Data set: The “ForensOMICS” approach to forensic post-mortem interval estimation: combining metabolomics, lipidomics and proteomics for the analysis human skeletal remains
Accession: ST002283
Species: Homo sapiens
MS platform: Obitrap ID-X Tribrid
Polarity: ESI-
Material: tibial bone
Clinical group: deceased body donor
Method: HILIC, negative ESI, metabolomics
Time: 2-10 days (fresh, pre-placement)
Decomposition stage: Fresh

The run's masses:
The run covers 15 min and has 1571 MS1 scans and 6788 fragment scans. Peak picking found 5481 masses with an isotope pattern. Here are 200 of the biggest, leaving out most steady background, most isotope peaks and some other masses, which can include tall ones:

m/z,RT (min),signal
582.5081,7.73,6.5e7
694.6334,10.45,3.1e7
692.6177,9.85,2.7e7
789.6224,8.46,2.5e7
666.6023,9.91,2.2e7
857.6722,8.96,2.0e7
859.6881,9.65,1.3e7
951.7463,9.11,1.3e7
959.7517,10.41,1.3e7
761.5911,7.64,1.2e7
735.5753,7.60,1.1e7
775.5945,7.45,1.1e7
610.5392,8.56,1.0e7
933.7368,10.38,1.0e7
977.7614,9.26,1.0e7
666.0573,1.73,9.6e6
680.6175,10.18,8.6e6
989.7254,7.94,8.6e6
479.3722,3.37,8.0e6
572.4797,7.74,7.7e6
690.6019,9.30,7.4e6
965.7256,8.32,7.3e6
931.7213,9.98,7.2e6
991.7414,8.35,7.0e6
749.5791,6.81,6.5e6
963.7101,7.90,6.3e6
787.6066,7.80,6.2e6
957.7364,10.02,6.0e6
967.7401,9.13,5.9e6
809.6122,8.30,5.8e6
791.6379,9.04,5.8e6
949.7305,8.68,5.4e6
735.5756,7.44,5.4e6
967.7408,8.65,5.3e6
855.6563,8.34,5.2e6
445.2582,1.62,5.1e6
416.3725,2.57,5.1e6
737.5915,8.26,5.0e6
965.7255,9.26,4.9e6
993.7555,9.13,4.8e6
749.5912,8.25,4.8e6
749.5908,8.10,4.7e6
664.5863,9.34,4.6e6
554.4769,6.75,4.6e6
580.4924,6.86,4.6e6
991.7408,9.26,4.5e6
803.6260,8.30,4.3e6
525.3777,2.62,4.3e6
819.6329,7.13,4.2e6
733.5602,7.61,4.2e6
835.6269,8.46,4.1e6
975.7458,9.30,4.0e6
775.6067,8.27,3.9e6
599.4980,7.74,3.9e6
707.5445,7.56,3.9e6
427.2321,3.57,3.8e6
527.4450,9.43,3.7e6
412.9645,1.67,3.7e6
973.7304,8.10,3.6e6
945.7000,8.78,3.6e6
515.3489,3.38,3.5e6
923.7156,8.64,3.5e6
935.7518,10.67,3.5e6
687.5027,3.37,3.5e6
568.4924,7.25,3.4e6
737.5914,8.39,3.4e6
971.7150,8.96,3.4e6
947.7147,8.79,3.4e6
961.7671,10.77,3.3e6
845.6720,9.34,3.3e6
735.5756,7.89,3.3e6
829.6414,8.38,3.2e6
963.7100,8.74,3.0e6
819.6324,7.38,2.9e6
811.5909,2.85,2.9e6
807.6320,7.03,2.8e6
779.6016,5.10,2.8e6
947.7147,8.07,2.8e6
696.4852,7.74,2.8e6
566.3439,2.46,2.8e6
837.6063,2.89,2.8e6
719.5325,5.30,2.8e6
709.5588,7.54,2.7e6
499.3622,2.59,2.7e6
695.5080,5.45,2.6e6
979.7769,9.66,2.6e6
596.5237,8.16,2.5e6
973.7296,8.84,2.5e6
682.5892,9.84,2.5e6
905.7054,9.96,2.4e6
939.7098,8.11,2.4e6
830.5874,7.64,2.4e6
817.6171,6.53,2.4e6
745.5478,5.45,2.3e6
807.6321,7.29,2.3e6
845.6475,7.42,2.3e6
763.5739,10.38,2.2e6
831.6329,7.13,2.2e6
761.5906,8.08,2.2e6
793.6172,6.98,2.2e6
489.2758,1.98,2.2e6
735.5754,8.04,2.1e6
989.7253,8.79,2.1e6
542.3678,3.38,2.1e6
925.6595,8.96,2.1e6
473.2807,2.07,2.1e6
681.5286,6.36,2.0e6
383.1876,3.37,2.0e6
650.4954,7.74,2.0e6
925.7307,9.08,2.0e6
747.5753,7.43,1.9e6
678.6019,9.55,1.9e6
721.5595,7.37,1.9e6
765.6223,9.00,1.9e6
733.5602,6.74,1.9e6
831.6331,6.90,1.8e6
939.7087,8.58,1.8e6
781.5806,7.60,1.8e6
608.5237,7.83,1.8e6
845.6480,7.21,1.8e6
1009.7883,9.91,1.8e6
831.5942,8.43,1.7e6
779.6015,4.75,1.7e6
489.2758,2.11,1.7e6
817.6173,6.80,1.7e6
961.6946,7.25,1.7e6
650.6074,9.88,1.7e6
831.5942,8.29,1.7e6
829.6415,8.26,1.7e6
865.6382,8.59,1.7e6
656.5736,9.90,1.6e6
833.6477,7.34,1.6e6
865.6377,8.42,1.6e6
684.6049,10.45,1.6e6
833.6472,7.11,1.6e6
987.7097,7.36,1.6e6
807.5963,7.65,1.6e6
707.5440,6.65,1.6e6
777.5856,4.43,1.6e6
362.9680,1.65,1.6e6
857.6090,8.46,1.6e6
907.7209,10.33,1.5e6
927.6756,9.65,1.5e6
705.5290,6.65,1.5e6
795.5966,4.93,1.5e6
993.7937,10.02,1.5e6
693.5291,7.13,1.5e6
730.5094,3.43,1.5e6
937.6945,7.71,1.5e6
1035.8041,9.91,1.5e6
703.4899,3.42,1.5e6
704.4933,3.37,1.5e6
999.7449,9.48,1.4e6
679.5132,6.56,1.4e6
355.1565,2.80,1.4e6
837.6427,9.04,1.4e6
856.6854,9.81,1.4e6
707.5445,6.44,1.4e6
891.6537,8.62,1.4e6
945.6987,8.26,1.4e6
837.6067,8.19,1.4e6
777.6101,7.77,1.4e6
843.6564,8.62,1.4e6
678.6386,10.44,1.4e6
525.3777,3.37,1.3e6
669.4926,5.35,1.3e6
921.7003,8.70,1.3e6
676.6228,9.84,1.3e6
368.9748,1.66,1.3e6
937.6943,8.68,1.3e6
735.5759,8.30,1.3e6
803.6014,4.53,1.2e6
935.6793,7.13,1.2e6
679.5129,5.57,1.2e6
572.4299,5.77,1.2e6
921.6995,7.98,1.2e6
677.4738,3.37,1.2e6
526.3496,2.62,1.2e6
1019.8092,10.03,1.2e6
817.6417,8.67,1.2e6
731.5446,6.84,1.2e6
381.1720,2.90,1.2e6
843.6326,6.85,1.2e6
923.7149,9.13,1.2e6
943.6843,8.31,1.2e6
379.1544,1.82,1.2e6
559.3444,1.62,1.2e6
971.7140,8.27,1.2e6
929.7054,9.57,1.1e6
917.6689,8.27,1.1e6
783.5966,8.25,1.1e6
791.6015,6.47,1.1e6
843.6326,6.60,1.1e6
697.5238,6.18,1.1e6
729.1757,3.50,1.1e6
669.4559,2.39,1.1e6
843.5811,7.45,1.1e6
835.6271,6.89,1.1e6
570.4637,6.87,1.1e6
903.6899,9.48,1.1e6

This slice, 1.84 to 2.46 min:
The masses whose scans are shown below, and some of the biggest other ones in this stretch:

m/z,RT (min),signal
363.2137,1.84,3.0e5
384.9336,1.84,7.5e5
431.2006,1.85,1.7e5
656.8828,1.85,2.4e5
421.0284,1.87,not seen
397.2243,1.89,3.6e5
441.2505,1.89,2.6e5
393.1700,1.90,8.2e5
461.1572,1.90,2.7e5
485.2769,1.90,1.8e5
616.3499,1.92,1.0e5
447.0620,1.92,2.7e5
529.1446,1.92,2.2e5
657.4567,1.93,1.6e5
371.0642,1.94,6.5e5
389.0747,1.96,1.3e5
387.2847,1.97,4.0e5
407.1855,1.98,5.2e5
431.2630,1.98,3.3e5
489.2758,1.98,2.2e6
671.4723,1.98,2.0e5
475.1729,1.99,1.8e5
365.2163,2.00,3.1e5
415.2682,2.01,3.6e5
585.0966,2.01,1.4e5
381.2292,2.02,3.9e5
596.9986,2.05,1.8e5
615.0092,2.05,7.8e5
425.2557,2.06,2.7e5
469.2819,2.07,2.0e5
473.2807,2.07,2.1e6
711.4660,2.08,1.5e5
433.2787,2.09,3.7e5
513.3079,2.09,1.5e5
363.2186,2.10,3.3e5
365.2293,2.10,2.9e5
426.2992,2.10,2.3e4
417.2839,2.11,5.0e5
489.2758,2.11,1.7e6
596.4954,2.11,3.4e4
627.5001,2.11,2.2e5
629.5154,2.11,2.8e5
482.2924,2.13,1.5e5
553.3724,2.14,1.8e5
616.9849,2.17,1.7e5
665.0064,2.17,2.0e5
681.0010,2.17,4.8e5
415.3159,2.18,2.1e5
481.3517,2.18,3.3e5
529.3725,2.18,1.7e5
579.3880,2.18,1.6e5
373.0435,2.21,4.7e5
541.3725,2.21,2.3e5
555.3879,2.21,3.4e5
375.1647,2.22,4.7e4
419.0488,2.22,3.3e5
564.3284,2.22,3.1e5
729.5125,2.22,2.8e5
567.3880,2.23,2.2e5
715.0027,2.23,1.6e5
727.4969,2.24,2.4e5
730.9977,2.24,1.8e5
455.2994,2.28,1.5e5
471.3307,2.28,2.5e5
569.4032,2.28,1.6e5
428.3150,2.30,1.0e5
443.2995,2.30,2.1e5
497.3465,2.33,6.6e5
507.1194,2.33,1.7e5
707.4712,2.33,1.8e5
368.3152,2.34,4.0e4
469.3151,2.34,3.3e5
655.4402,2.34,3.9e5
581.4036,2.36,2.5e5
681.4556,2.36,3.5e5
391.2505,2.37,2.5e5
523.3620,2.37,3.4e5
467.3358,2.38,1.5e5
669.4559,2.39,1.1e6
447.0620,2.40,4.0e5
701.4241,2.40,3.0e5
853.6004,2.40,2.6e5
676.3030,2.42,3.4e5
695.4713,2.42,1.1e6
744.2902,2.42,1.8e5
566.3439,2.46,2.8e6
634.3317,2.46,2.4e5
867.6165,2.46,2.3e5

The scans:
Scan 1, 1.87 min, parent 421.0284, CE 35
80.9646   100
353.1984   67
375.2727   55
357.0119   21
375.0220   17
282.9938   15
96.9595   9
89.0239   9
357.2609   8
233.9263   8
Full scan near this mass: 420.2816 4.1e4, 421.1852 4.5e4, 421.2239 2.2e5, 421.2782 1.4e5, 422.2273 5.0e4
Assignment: Losses from the precursor: CH2O2 to 375.0220, CH2O2 + H2O to 357.0119.

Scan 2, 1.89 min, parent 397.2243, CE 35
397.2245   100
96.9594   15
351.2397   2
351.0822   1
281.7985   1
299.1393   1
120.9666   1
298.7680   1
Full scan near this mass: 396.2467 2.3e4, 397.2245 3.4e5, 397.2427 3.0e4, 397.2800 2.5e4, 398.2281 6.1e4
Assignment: Tentatively 2-[2-(2-dodecoxyethoxy)ethoxy]ethyl hydrogen sulfate, CCCCCCCCCCCCOCCOCCOCCOS(=O)(=O)O or a related isomer (C18H38O7S, [M-H]-). Confidence 0.56. Class: Organic sulfuric acids and derivatives. A better scan would help confirm this.
Peak assignments:
- m/z 96.9594 HO4S-
- m/z 351.2397 C17H35O7- loss of CH2S
- m/z 397.2245 precursor

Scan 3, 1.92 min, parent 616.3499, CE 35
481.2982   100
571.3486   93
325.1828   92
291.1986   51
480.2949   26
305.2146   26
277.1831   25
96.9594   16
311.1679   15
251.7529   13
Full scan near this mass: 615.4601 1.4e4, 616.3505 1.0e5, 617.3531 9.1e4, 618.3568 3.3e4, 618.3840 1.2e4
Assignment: Unknown.

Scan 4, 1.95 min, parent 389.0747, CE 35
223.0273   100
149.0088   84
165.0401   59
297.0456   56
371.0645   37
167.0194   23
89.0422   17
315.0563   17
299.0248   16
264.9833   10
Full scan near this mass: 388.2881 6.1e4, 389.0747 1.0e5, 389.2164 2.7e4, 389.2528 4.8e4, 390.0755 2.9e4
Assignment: Ranked ion formulas (unconfirmed): C14H18N2O9P- 0.63. The first would be C14H19N2O9P as [M-H]-. Under C14H18N2O9P-: assigned ions: 371.0645 C14H16N2O8P-, 299.0248 C7H12N2O9P-, 297.0456 C8H14N2O8P-, 264.9833 C6H6N2O8P-, 223.0273 C9H8N2O3P-, 165.0401 C5H9O6-, 149.0088 C4H5O6-. Losses from the precursor: H2O to 371.0645.

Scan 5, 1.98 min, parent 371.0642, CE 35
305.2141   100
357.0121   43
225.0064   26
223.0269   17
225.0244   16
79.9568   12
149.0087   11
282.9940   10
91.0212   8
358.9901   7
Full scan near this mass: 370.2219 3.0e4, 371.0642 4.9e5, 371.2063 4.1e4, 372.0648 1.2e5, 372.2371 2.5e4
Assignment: Losses from the precursor: C6H10O4 to 225.0064.

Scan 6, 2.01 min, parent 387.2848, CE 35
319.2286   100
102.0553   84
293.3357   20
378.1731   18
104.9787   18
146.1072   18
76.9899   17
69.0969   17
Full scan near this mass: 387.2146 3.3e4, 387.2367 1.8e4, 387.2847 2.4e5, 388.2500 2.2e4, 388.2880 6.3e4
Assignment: Ranked ion formulas (unconfirmed): C20H39N2O5- 0.17.

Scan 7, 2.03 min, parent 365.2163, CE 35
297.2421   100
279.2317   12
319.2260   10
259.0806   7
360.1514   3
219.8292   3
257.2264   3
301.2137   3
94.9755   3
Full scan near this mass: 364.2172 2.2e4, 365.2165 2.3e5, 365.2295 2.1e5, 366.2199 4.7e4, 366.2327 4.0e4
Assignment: Ranked ion formulas (unconfirmed): C21H33O3S- 0.68. The first would be C21H34O3S as [M-H]-. Under C21H33O3S-: peaks explained: 319.2260 C20H31O3-, 279.2317 C18H31O2-. The spectrum may be mixed.

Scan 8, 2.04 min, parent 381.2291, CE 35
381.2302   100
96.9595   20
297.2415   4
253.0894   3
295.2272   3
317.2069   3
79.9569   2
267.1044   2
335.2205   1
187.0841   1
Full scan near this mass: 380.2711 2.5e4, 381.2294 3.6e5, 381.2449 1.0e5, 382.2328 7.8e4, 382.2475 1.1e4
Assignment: Ranked ion formulas (unconfirmed): C18H37O6S- 0.11. Losses from the precursor: C3H2O3 to 295.2272.

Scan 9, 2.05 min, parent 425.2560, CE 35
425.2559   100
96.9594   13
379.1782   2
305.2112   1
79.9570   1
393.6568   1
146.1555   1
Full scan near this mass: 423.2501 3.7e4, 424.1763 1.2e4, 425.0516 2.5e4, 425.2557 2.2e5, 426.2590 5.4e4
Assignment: Likely formula C20H42O7S ([M-H]-, ion C20H41O7S-). A better scan would help confirm this. Confidence 0.72.
Possible structures for C20H42O7S [M-H]- (probability):
- 2-[2-(2-tetradecoxyethoxy)ethoxy]ethyl hydrogen sulfate, CCCCCCCCCCCCCCOCCOCCOCCOS(=O)(=O)O (0.30)
- [2-(2-hydroxyethoxy)-3-octoxydecyl] hydrogen sulfate, CCCCCCCCOC(CCCCCCC)C(COS(=O)(=O)O)OCCO (0.05)
- 1,1,1-triethoxytetradecan-2-yl hydrogen sulfate, CCCCCCCCCCCCC(OS(=O)(=O)O)C(OCC)(OCC)OCC (0.04)
- 1,1,2-triethoxytetradecyl hydrogen sulfate, CCCCCCCCCCCCC(OCC)C(OCC)(OCC)OS(=O)(=O)O (0.03)
- 1,1,2-triethoxytetradecan-2-yl hydrogen sulfate, CCCCCCCCCCCCC(OCC)(OS(=O)(=O)O)C(OCC)OCC (0.03)
- other (0.55)
Peak assignments:
- m/z 96.9594 HO4S-
- m/z 305.2112 C19H29O3-
- m/z 425.2559 precursor

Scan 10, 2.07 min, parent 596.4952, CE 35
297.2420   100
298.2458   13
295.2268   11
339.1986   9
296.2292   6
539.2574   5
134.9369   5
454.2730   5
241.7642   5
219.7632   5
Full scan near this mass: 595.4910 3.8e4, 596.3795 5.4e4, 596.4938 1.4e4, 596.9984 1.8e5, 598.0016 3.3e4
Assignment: Best ion formula, uncertain: C36H67O6-. The selected precursor is its M+1 isotope peak. Confidence 0.75. The spectrum may be mixed.

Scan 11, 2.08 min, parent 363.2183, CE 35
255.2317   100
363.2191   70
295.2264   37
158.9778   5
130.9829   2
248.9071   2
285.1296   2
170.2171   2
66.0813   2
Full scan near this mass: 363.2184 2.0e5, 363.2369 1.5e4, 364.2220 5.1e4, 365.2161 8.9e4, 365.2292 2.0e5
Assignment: Best ion formula, uncertain: C18H35O5S-. A better scan would help confirm this. Confidence 0.70.
Possible structures for C18H36O5S [M-H]- (probability):
- 2-hexadecanoyloxyethanesulfonic acid, CCCCCCCCCCCCCCCC(=O)OCCS(=O)(=O)O (0.22)
- C=C(OCC(CCCCCCCCCC)OS(=O)(=O)O)C(C)(C)C (0.05)
- 1-hydroxyethylsulfonyl hexadecanoate, CCCCCCCCCCCCCCCC(=O)OS(=O)(=O)C(C)O (0.04)
- other (0.69)
Peak assignments:
- m/z 255.2317 C16H31O2- loss of C2H4O3S
- m/z 295.2264 C18H31O3-
- m/z 363.2191 precursor

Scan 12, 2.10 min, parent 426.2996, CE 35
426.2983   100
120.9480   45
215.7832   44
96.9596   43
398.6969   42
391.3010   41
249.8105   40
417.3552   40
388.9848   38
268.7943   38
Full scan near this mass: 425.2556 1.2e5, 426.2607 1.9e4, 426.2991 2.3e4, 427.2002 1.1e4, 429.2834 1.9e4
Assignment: Composition C27H40NO3-; not identified further. A better scan would help confirm this. Much of the strong signal is not assigned to this ion.

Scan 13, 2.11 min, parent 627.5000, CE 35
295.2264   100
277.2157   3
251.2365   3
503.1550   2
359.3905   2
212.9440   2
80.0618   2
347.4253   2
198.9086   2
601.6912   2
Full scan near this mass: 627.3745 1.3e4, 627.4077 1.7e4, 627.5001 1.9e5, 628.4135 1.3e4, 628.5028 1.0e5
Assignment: Ranked ion formulas (unconfirmed): C40H67O5- 0.53. The first would be C40H68O5 as [M-H]-.

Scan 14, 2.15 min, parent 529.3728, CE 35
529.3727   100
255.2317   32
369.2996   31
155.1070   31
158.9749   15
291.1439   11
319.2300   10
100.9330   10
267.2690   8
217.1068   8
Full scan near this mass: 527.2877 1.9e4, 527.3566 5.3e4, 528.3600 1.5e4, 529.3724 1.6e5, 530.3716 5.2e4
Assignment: Best ion formula, uncertain: C29H53O8-.
Peak assignments:
- m/z 155.1070 C9H15O2-
- m/z 217.1068 C10H17O5-
- m/z 255.2317 C16H31O2-
- m/z 267.2690 C18H35O-
- m/z 291.1439 C13H23O7-
- m/z 369.2996 C22H41O4- loss of C7H12O4
- m/z 529.3727 precursor

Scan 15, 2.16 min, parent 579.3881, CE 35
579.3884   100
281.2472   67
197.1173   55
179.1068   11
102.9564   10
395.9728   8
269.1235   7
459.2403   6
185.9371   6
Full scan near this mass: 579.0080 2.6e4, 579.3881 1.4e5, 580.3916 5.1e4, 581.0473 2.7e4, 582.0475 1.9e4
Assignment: Best ion formula, uncertain: C33H55O8-. Confidence 0.74.
Peak assignments:
- m/z 179.1068 C11H15O2-
- m/z 197.1173 C11H17O3-
- m/z 269.1235 C10H21O8-
- m/z 281.2472 C18H33O2-
- m/z 579.3884 precursor

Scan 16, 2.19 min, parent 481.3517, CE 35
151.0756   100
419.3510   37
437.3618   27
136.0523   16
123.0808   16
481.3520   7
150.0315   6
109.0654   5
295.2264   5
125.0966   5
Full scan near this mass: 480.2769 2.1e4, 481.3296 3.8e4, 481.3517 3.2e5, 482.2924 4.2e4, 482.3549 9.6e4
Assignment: Likely formula C28H50O6 ([M-H]-, ion C28H49O6-). Confidence 0.73.
Peak assignments:
- m/z 109.0654 C7H9O-
- m/z 123.0808 C8H11O-
- m/z 125.0966 C8H13O-
- m/z 151.0756 C9H11O2-
- m/z 295.2264 C18H31O3- loss of C10H18O3
- m/z 419.3510 C27H47O3- loss of CH2O3
- m/z 437.3618 C27H49O4- loss of CO2
- m/z 481.3520 precursor

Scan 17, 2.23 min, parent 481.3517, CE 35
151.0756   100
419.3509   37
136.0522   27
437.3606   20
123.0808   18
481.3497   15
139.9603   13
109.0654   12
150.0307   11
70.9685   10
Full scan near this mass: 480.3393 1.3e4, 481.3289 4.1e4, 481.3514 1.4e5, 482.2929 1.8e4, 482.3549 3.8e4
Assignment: Likely formula C28H50O6 ([M-H]-, ion C28H49O6-). Confidence 0.72.
Peak assignments:
- m/z 109.0654 C7H9O-
- m/z 123.0808 C8H11O-
- m/z 151.0756 C9H11O2-
- m/z 419.3509 C27H47O3- loss of CH2O3
- m/z 437.3606 C27H49O4- loss of CO2
- m/z 481.3497 precursor

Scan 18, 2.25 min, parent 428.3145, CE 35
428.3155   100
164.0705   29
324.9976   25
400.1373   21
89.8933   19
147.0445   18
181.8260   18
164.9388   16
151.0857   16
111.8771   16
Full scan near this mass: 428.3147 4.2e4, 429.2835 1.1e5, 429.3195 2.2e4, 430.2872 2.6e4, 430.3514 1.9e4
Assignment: Best ion formula, uncertain: C27H42NO3-.

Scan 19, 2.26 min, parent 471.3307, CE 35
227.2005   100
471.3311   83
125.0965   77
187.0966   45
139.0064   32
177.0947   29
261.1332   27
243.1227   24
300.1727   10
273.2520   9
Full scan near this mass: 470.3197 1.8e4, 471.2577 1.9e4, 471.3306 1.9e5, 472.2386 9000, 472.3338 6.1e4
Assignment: Composition C26H47O7-; not identified further. Confidence 0.97. Class: Glycerolipids. A better scan would help confirm this.
Peak assignments:
- m/z 125.0965 C8H13O-
- m/z 187.0966 C9H15O4-
- m/z 227.2005 C14H27O2-
- m/z 243.1227 C12H19O5-
- m/z 261.1332 C12H21O6-
- m/z 471.3311 precursor

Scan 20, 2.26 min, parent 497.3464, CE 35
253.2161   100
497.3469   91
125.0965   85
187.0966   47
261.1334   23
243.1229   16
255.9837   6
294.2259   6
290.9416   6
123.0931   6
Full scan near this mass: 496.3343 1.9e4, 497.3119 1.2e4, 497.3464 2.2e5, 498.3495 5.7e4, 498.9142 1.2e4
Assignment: Best ion formula, uncertain: C28H49O7-.
Peak assignments:
- m/z 125.0965 C8H13O-
- m/z 187.0966 C9H15O4-
- m/z 243.1229 C12H19O5-
- m/z 253.2161 C16H29O2-
- m/z 261.1334 C12H21O6-
- m/z 497.3469 precursor

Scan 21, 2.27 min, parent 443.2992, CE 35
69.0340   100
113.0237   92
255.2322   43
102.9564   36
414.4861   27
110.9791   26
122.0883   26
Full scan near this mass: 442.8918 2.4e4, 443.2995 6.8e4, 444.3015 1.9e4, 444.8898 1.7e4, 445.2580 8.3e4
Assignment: Best ion formula, uncertain: C24H43O7-. Confidence 0.63.
Peak assignments:
- m/z 69.0340 C4H5O-
- m/z 113.0237 C5H5O3-
- m/z 255.2322 C16H31O2- loss of C8H12O5

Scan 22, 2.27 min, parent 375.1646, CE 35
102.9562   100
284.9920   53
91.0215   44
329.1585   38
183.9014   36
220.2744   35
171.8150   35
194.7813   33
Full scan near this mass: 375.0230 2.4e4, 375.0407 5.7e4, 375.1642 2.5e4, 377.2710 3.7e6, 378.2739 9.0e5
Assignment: Best ion formula, uncertain: C17H27O9-. A better scan would help confirm this. Much of the strong signal is not assigned to this ion. The spectrum may be mixed.

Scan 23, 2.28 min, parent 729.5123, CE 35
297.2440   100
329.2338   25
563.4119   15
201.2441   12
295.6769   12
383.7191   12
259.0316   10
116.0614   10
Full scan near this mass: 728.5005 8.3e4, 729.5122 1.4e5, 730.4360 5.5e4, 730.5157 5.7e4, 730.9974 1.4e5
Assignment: Ranked ion formulas (unconfirmed): C40H73O11- 0.24.

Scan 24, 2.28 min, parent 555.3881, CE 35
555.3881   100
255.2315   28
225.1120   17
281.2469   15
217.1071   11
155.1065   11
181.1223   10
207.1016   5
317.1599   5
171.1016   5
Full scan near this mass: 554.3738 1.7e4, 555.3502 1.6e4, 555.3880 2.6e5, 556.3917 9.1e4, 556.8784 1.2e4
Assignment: Best ion formula, uncertain: C31H55O8-.
Peak assignments:
- m/z 155.1065 C9H15O2-
- m/z 171.1016 C9H15O3-
- m/z 181.1223 C11H17O2-
- m/z 207.1016 C12H15O3-
- m/z 217.1071 C10H17O5-
- m/z 225.1120 C12H17O4-
- m/z 255.2315 C16H31O2-
- m/z 281.2469 C18H33O2-
- m/z 317.1599 C15H25O7-
- m/z 555.3881 precursor

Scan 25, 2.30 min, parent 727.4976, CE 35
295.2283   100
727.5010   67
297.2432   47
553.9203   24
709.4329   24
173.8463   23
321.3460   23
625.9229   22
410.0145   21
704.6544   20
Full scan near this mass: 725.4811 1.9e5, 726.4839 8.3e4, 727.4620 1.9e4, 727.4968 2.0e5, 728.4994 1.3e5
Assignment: Ranked ion formulas (unconfirmed): C40H71O11- 0.12.

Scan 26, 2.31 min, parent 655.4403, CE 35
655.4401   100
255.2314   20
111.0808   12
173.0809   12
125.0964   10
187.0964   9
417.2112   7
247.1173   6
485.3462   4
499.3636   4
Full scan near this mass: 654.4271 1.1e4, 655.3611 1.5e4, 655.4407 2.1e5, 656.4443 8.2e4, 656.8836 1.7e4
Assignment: Best ion formula, uncertain: C36H63O10-.
Peak assignments:
- m/z 111.0808 C7H11O-
- m/z 125.0964 C8H13O-
- m/z 173.0809 C8H13O4-
- m/z 187.0964 C9H15O4-
- m/z 247.1173 C11H19O6-
- m/z 255.2314 C16H31O2-
- m/z 417.2112 C20H33O9-
- m/z 485.3462 C27H49O7- loss of C9H14O3
- m/z 499.3636 C28H51O7- loss of C8H12O3
- m/z 655.4401 precursor

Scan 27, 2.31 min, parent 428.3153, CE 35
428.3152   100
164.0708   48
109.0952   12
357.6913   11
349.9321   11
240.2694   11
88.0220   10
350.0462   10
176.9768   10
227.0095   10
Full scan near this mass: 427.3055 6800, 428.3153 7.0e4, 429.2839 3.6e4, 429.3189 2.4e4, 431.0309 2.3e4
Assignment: Composition C27H42NO3-; not identified further. A better scan would help confirm this.

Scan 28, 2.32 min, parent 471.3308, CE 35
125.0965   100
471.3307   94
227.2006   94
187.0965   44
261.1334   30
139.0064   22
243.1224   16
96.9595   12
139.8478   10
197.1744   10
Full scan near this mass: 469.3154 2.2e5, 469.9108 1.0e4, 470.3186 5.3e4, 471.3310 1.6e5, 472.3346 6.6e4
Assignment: Best ion formula, uncertain: C26H47O7-.
Peak assignments:
- m/z 125.0965 C8H13O-
- m/z 187.0965 C9H15O4-
- m/z 227.2006 C14H27O2-
- m/z 243.1224 C12H19O5-
- m/z 261.1334 C12H21O6-
- m/z 471.3307 precursor

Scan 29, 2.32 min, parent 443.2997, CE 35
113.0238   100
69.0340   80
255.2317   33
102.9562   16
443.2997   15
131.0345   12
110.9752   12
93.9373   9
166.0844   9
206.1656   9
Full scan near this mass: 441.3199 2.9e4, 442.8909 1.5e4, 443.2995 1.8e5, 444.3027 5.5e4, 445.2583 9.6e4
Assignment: Best ion formula, uncertain: C24H43O7-.
Peak assignments:
- m/z 69.0340 C4H5O-
- m/z 113.0238 C5H5O3-
- m/z 131.0345 C5H7O4-
- m/z 255.2317 C16H31O2- loss of C8H12O5
- m/z 443.2997 precursor

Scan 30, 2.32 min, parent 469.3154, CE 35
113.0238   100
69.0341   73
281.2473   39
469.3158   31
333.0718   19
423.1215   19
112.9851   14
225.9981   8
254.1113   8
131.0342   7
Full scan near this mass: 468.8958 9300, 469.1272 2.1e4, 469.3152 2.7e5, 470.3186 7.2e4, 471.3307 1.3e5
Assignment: Best ion formula, uncertain: C26H45O7-.
Peak assignments:
- m/z 69.0341 C4H5O-
- m/z 113.0238 C5H5O3-
- m/z 131.0342 C5H7O4-
- m/z 281.2473 C18H33O2- loss of C8H12O5
- m/z 469.3158 precursor

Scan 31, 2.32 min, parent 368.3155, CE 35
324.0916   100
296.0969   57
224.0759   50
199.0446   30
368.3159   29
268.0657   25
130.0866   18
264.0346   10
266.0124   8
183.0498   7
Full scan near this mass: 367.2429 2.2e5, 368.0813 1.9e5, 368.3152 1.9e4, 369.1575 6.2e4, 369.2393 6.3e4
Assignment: Composition C22H42NO3-; not identified further. A better scan would help confirm this. Much of the strong signal is not assigned to this ion. The spectrum may be mixed.

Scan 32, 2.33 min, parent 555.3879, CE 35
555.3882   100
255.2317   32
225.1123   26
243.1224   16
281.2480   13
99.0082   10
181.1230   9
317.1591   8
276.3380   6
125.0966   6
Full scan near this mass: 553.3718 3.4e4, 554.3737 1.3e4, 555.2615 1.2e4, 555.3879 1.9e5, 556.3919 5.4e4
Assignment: Best ion formula, uncertain: C31H55O8-.
Peak assignments:
- m/z 99.0082 C4H3O3-
- m/z 125.0966 C8H13O-
- m/z 181.1230 C11H17O2-
- m/z 225.1123 C12H17O4-
- m/z 243.1224 C12H19O5-
- m/z 255.2317 C16H31O2-
- m/z 281.2480 C18H33O2-
- m/z 317.1591 C15H25O7-
- m/z 555.3882 precursor

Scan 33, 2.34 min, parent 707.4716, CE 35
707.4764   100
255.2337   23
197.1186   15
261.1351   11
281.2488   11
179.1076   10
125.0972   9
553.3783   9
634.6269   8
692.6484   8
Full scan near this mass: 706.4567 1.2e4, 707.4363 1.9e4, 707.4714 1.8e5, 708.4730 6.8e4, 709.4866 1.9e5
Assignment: Best ion formula, uncertain: C38H66F3O8-. This ion alone may not settle the call. Confidence 0.72.
Peak assignments:
- m/z 125.0972 C8H13O-
- m/z 255.2337 C16H31O2-
- m/z 261.1351 C12H21O6-
- m/z 281.2488 C18H33O2-
- m/z 707.4764 precursor

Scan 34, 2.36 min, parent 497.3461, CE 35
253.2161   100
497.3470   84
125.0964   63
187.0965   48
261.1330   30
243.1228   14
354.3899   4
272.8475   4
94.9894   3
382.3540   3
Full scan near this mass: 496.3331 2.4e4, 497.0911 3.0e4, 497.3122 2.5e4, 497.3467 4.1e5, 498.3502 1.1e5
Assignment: Best ion formula, uncertain: C28H49O7-.
Peak assignments:
- m/z 125.0964 C8H13O-
- m/z 187.0965 C9H15O4-
- m/z 243.1228 C12H19O5-
- m/z 253.2161 C16H29O2-
- m/z 261.1330 C12H21O6-
- m/z 497.3470 precursor

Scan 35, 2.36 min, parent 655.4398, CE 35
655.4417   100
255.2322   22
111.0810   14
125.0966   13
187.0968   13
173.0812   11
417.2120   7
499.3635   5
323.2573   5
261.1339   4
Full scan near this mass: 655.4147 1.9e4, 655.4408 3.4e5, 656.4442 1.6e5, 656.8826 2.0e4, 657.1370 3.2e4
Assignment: Best ion formula, uncertain: C36H63O10-.
Peak assignments:
- m/z 111.0810 C7H11O-
- m/z 125.0966 C8H13O-
- m/z 173.0812 C8H13O4-
- m/z 187.0968 C9H15O4-
- m/z 255.2322 C16H31O2-
- m/z 261.1339 C12H21O6-
- m/z 323.2573 C20H35O3-
- m/z 417.2120 C20H33O9-
- m/z 499.3635 C28H51O7- loss of C8H12O3
- m/z 655.4417 precursor

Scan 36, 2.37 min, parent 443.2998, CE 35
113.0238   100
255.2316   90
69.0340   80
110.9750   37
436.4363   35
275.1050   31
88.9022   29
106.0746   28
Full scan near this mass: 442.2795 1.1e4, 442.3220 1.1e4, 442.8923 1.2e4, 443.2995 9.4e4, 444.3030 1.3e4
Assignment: Best ion formula, uncertain: C24H43O7-.
Peak assignments:
- m/z 69.0340 C4H5O-
- m/z 113.0238 C5H5O3-
- m/z 255.2316 C16H31O2- loss of C8H12O5

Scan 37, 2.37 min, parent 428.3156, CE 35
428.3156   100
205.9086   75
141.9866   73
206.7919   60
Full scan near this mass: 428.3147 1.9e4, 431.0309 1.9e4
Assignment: Composition C27H42NO3-; not identified further. A better scan would help confirm this. Much of the strong signal is not assigned to this ion.

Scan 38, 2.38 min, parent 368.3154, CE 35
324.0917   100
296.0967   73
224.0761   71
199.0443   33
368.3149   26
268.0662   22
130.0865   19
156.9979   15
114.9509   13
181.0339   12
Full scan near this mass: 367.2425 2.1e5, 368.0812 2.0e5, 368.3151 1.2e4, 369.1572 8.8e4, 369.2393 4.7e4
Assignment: Composition C22H42NO3-; not identified further. A better scan would help confirm this. Much of the strong signal is not assigned to this ion. The spectrum may be mixed.

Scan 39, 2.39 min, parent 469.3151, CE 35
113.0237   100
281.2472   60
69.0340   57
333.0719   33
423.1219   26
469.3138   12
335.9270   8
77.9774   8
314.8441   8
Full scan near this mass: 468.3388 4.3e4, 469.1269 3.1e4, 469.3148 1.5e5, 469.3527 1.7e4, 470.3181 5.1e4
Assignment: Best ion formula, uncertain: C26H45O7-.
Peak assignments:
- m/z 69.0340 C4H5O-
- m/z 113.0237 C5H5O3-
- m/z 281.2472 C18H33O2- loss of C8H12O5
- m/z 469.3138 precursor

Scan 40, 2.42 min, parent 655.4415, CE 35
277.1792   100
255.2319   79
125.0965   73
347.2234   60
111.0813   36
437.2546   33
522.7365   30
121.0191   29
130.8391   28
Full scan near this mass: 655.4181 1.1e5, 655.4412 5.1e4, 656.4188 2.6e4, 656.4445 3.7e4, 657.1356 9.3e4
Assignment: Best ion formula, uncertain: C36H63O10-. The spectrum may be mixed.
Peak assignments:
- m/z 111.0813 C7H11O-
- m/z 125.0965 C8H13O-
- m/z 255.2319 C16H31O2-
- m/z 277.1792 C17H25O3-
- m/z 347.2234 C21H31O4-
- m/z 437.2546 C24H37O7-

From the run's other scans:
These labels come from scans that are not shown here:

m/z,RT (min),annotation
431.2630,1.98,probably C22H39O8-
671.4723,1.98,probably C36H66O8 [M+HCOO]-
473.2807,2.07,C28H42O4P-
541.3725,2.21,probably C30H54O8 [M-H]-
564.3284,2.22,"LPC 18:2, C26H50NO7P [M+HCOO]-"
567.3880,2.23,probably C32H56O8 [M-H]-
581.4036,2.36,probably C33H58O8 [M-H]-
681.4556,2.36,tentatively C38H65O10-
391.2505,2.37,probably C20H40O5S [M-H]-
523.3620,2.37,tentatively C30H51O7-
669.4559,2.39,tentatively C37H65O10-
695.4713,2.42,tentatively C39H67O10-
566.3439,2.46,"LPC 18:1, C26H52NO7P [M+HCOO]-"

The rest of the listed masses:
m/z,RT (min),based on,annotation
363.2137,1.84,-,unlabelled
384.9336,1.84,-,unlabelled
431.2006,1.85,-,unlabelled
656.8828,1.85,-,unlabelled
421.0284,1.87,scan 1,unlabelled
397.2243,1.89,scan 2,"tentatively 2-[2-(2-dodecoxyethoxy)ethoxy]ethyl hydrogen sulfate or an isomer, C18H38O7S [M-H]-, usually a lab contaminant"
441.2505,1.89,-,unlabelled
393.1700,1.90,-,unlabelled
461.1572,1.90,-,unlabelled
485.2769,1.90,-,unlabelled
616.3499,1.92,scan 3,unlabelled
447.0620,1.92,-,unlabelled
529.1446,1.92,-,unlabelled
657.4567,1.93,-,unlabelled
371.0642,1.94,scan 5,unlabelled
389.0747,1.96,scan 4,unlabelled
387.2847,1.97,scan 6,unlabelled
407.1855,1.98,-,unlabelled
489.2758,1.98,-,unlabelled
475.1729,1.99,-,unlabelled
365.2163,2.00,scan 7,unlabelled
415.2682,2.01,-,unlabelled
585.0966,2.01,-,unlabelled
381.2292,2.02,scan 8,unlabelled
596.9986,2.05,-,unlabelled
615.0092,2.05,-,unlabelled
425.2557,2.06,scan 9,probably C20H42O7S [M-H]-
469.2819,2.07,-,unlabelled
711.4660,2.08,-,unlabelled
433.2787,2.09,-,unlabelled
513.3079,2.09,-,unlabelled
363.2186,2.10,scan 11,tentatively C18H35O5S-
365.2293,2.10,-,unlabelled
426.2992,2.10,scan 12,probably C27H40NO3- (the spectrum may be mixed)
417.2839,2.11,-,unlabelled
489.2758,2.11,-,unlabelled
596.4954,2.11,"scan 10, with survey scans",probably an isotope peak of 595.4917
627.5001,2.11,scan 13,unlabelled
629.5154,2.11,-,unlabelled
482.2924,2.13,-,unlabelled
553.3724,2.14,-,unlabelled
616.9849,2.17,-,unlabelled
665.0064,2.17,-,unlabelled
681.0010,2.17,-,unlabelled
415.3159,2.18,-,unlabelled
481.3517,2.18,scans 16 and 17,probably C28H50O6 [M-H]-
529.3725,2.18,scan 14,tentatively C29H53O8-
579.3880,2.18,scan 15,tentatively C33H55O8-
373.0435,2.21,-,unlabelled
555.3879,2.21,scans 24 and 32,tentatively C31H55O8-
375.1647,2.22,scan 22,tentatively C17H27O9- (the spectrum may be mixed)
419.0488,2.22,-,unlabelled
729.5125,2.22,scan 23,unlabelled
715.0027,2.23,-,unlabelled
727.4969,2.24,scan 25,unlabelled
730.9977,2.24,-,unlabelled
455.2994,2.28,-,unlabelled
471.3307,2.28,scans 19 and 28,probably C26H47O7-
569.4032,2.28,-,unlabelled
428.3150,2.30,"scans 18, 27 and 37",tentatively C27H42NO3-
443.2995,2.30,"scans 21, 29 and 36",tentatively C24H43O7-
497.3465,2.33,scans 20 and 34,tentatively C28H49O7-
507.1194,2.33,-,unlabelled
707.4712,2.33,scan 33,tentatively C38H66F3O8-
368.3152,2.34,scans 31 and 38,probably C22H42NO3- (the spectrum may be mixed)
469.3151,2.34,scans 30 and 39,tentatively C26H45O7-
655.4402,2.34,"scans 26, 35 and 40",tentatively C36H63O10-
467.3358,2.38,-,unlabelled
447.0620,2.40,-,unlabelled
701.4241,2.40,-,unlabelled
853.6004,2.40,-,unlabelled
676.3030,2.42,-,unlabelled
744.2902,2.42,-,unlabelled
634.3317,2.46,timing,probably [M+HCOO+HCOONa]- of the molecule that gives 566.3439 (LPC 18:1)
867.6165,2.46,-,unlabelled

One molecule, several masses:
- At 2.46 min, 2 masses probably come from one molecule, LPC 18:1 (C26H52NO7P): 566.3439 [M+HCOO]- and 634.3317 [M+HCOO+HCOONa]-.